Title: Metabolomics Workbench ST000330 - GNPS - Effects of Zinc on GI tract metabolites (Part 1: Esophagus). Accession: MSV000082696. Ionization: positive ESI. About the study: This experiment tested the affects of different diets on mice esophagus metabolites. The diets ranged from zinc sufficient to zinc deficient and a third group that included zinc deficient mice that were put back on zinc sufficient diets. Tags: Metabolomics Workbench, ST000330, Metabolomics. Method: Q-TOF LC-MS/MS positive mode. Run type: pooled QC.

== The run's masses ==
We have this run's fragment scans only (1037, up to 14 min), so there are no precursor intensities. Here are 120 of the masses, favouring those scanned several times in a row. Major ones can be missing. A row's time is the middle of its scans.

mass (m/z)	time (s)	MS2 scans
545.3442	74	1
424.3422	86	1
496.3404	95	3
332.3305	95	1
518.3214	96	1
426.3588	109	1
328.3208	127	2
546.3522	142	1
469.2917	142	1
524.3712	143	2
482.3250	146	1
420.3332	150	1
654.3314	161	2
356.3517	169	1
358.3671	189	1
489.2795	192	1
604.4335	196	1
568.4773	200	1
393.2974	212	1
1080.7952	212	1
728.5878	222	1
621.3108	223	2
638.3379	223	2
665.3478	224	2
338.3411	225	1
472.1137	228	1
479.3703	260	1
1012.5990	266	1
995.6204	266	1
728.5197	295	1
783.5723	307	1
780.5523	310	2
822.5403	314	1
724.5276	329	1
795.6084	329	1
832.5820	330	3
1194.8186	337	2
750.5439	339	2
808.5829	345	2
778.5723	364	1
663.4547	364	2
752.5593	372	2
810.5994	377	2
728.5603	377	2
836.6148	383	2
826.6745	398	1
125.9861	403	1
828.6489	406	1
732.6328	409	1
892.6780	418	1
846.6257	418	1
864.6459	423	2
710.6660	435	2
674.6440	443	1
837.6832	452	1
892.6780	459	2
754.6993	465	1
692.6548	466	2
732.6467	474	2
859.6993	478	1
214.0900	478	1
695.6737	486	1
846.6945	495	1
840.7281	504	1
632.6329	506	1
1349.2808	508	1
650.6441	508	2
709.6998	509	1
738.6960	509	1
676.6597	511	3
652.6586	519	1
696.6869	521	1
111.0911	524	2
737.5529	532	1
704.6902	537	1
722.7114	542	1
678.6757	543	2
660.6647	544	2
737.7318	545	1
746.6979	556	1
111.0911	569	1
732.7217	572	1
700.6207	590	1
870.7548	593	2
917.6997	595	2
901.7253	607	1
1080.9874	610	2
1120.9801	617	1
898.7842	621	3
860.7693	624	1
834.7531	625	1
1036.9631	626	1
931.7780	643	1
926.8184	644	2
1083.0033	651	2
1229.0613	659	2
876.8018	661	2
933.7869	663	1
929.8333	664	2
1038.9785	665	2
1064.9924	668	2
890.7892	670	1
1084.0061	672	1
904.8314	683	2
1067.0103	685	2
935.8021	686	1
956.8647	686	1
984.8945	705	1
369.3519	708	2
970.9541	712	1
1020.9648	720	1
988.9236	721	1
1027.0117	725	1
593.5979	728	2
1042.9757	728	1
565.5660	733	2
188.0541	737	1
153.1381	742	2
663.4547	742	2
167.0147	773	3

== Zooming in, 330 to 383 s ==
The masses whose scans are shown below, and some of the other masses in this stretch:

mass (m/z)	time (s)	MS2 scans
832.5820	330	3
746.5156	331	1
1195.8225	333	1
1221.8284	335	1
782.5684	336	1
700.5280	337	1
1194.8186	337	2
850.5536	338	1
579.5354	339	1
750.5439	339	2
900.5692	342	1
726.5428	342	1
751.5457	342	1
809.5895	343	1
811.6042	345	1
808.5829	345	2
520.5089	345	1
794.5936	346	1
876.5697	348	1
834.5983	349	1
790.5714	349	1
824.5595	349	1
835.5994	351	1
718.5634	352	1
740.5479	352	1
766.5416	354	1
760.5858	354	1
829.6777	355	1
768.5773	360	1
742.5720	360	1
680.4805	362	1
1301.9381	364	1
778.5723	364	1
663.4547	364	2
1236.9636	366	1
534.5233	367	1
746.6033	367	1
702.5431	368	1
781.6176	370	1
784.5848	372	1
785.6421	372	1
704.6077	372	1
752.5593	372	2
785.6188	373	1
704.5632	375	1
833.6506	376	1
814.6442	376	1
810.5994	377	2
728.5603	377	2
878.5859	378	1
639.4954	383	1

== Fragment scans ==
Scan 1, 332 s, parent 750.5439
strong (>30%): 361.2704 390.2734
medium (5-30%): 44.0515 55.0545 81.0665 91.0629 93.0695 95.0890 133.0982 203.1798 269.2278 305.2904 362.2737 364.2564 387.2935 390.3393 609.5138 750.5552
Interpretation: Ion formula C43H77NO7P+; adduct and structure open.

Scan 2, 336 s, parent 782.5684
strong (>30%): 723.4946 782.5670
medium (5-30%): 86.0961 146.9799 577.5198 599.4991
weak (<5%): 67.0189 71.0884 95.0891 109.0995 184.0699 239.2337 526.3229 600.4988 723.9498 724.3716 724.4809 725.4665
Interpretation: Ion formula probably C42H82NNaO8P+. This spectrum alone may not be enough to confirm it.

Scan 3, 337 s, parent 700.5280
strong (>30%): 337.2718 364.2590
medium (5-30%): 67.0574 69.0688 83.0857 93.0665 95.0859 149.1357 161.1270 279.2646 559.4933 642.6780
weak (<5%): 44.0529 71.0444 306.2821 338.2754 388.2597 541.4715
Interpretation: Ion formula C39H75NO7P+; adduct and structure open. Estimated probability 1.00. Likely class: Glycerophospholipids.
Peak formulas, by exact mass:
  69.0688: C5H9+
  83.0857: C6H11+
  95.0859: C7H11+
  337.2718: C21H37O3+
  364.2590: C18H39NO4P+

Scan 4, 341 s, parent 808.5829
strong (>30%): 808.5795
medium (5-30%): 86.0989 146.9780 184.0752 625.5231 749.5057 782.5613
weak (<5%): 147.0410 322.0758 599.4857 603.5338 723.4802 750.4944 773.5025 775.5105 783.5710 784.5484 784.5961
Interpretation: Probably PC 36:2, C44H84NO8P, as [M+Na]+.

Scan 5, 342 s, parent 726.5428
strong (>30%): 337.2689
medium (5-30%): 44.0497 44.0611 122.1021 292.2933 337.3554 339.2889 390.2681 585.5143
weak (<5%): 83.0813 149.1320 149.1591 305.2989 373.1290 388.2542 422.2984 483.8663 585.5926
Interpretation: Ion formula C41H77NO7P+; adduct and structure open.

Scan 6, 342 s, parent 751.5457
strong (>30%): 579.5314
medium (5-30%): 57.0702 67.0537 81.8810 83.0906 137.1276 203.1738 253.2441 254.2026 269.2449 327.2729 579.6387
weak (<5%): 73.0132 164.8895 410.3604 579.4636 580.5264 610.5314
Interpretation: Ion formula C43H77NO7P+; adduct and structure open. Estimated probability 0.92. Likely class: Glycerophospholipids. What was isolated is the M+1 isotope of that ion.

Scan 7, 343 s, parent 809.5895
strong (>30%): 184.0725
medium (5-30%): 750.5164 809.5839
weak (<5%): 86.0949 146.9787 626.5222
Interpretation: Ion formula probably C44H84NNaO8P+. What was isolated is the M+1 isotope of that ion. Estimated probability 0.64.

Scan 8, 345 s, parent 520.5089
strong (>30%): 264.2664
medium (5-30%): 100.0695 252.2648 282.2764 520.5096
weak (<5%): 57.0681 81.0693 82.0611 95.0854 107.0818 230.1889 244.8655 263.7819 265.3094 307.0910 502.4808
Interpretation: Level 3: Cer 18:1;O2/16:0 | C34H67NO3 | [M+H-H2O]+. Double-bond positions are not determined.
Peak formulas, by exact mass:
  264.2664: C18H34N+
  520.5096: C34H66NO2+ precursor

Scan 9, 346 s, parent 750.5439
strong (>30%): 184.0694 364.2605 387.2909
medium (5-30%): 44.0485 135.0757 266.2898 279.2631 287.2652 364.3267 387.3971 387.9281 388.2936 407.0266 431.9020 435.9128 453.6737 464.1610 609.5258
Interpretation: Ion formula C43H77NO7P+; adduct and structure open. Estimated probability 0.99. Likely class: Glycerophospholipids.
Peak formulas, by exact mass:
  44.0485: C2H6N+
  364.2605: C25H34NO+
  387.2909: C28H37N+•
  387.3971: C28H51+

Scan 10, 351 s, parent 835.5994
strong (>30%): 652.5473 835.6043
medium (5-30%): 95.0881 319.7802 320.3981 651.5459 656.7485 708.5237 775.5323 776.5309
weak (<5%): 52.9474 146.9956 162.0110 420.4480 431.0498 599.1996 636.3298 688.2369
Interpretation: Ion formula probably C46H86NNaO8P+. What was isolated is the M+1 isotope of that ion.

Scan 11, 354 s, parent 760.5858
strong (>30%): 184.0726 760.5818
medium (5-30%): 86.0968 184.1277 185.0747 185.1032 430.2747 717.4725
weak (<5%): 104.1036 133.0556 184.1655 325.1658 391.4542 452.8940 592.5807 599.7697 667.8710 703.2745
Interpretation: [M+H]+ of PC 34:1, C42H82NO8P (rule-based lipid annotation). Only the total of carbons and double bonds is known.
Peak formulas, by exact mass:
  86.0968: C5H12N+
  184.0726: C5H15NO4P+
  760.5818: C42H83NO8P+ precursor

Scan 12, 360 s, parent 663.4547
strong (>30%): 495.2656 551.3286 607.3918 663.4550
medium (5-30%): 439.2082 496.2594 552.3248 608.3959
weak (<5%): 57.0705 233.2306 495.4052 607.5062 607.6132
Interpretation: Ion formula probably C42H64O4P+. Another ion of the same compound would help confirm this.

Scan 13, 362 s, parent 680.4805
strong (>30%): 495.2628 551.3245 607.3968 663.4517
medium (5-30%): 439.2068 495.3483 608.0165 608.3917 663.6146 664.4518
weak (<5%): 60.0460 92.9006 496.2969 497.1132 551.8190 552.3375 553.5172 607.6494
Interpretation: Ion formula probably C42H67NO4P+. Estimated probability 0.86. Likely class: Organic phosphoric acids and derivatives.
Peak formulas, by exact mass:
  495.2628: C30H40O4P+ (C12H27N lost)
  551.3245: C34H48O4P+ (C8H19N lost)
  663.4517: C42H64O4P+ (NH3 lost)

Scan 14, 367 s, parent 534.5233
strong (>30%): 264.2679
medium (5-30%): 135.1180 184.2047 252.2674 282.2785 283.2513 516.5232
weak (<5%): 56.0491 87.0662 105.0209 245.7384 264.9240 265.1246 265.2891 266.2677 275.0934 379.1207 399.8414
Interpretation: Fragments are those of a ceramide. Mass fits Cer 18:1;O2/17:0, C35H69NO3, as [M+H-H2O]+.
Peak formulas, by exact mass:
  56.0491: C3H6N+
  184.2047: C12H26N+
  252.2674: C17H34N+
  264.2679: C18H34N+
  282.2785: C18H36NO+

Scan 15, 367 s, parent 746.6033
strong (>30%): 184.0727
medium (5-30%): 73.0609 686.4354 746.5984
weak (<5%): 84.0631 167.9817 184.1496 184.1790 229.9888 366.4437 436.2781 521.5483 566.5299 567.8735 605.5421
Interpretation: ether phosphatidylcholine; PC O-34:1; C42H84NO7P; [M+H]+.
Peak formulas, by exact mass:
  184.0727: C5H15NO4P+
  746.5984: C42H85NO7P+ precursor

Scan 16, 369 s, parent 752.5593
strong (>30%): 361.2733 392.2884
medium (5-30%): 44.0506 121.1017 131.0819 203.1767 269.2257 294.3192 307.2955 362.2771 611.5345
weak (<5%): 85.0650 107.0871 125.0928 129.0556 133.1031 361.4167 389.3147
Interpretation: Ion C43H79NO7P+, likely [M+H]+ of C43H78NO7P; structure open. Estimated probability 0.86. Likely class: Glycerophospholipids. A better scan would help confirm this.
Peak formulas, by exact mass:
  85.0650: C5H9O+
  269.2257: C20H29+
  361.2733: C26H35N+•
  611.5345: C41H71O3+ (C2H8NO4P lost)

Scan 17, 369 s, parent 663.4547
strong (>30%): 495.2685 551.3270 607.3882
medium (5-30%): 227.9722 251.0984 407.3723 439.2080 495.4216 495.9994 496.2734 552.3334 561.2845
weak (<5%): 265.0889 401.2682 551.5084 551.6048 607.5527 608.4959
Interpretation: Ion formula probably C42H64O4P+. This spectrum alone may not be enough to confirm it. Estimated probability 0.59.
Peak formulas, by exact mass:
  551.3270: C34H48O4P+ (C8H16 lost)
  607.3882: C38H56O4P+ (C4H8 lost)
Candidates for C42H63O4P [M+H]+, with the chance of each:
  Tris(2,4-di-tert-butylphenyl)phosphate, CC(C)(C)c1ccc(OP(=O)(Oc2ccc(C(C)(C)C)cc2C(C)(C)C)Oc2ccc(C(C)(C)C)cc2C(C)(C)C)c(C(C)(C)C)c1, p=0.45
  other, p=0.55

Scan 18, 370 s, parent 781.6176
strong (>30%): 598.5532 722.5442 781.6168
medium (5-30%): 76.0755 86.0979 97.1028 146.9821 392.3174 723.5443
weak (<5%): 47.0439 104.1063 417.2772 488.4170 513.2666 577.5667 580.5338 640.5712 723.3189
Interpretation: Lipid SM 38:1;O2 (C43H87N2O6P, [M+Na]+); chains and positions are not fixed. Estimated probability 0.92.
Peak formulas, by exact mass:
  76.0755: C3H10NO+
  598.5532: C40H72NO2+
  722.5442: C40H78NNaO6P+ (C3H9N lost)
  781.6168: C43H87N2NaO6P+ precursor

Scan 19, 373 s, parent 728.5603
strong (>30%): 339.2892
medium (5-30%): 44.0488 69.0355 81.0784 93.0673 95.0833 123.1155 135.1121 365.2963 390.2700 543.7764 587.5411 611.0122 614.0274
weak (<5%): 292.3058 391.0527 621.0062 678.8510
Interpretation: Ion C41H79NO7P+, likely [M+H]+ of C41H78NO7P; structure open. Estimated probability 0.84. Likely class: Glycerophospholipids.
Peak formulas, by exact mass:
  44.0488: C2H6N+
  123.1155: C9H15+
  339.2892: C24H37N+•

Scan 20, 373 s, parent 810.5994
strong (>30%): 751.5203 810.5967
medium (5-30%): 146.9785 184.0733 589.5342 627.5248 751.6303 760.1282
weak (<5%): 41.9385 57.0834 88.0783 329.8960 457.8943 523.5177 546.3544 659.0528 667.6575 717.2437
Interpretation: Ion formula probably C46H85NO8P+.

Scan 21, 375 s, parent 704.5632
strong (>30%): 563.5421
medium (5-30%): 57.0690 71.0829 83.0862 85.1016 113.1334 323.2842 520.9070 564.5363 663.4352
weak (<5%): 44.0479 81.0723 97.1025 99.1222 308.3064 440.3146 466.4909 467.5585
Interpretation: Mass differences fit C2H8NO4P to 563.5421.

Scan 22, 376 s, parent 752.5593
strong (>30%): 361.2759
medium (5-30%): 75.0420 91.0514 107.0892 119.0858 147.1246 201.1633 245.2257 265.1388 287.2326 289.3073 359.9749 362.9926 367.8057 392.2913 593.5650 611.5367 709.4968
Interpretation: Ion formula C43H79NO7P+; adduct and structure open.

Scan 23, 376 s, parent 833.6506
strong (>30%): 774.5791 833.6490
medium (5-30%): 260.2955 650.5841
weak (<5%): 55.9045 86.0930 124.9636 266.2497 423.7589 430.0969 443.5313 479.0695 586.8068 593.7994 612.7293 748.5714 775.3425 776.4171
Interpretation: Ion formula probably C47H91N2NaO6P+.

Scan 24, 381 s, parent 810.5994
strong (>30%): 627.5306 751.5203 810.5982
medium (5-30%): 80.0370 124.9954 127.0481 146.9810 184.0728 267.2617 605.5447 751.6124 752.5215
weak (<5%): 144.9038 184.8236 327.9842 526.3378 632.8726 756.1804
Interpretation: Ion formula probably C46H85NO8P+.

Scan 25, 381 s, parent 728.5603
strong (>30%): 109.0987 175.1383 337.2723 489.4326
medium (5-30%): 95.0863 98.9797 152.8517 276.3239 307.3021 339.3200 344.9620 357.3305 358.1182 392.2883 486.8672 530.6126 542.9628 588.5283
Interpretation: Ion formula probably C41H79NO7P+.

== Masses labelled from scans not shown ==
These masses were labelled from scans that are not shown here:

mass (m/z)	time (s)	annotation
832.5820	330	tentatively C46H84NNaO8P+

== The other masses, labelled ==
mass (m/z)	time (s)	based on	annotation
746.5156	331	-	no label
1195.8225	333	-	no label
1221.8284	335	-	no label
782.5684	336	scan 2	tentatively C42H82NNaO8P+
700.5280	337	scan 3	C39H75NO7P+
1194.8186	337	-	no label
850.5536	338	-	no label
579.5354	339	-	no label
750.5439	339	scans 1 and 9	probably C43H77NO7P+
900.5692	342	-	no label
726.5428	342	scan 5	probably C41H77NO7P+
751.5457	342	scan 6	perhaps an isotope peak of C43H77NO7P+
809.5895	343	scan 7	perhaps an isotope peak of C44H84NNaO8P+
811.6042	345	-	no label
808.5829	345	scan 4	likely PC 36:2, C44H84NO8P [M+Na]+
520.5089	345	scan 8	Cer 18:1;O2/16:0, C34H67NO3 [M+H-H2O]+
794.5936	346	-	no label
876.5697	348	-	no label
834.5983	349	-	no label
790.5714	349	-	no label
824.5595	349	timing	probably [M+K]+ of the molecule that gives 808.5829 (likely PC 36:2)
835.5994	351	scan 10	perhaps an isotope peak of C46H86NNaO8P+
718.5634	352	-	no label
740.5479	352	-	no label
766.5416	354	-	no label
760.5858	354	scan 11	PC 34:1, C42H82NO8P [M+H]+
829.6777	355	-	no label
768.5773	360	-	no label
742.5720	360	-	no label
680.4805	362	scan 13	tentatively C42H67NO4P+
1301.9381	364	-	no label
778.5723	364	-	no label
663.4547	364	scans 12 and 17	tentatively C42H64O4P+
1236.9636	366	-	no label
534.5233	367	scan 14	Cer 18:1;O2/17:0, C35H69NO3 [M+H-H2O]+
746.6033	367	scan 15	PC O-34:1, C42H84NO7P [M+H]+
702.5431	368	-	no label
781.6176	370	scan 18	SM 38:1;O2, C43H87N2O6P [M+Na]+
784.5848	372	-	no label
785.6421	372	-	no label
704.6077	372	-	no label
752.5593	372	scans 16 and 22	probably C43H78NO7P [M+H]+
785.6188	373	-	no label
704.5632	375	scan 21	no label
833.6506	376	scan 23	tentatively C47H91N2NaO6P+
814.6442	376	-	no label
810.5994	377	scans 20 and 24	tentatively C46H85NO8P+
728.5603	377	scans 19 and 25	probably C41H78NO7P [M+H]+
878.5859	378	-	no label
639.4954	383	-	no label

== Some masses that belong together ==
- At 345 s, 2 masses probably come from one molecule, likely PC 36:2 (C44H84NO8P): 808.5829 [M+Na]+ and 824.5595 [M+K]+.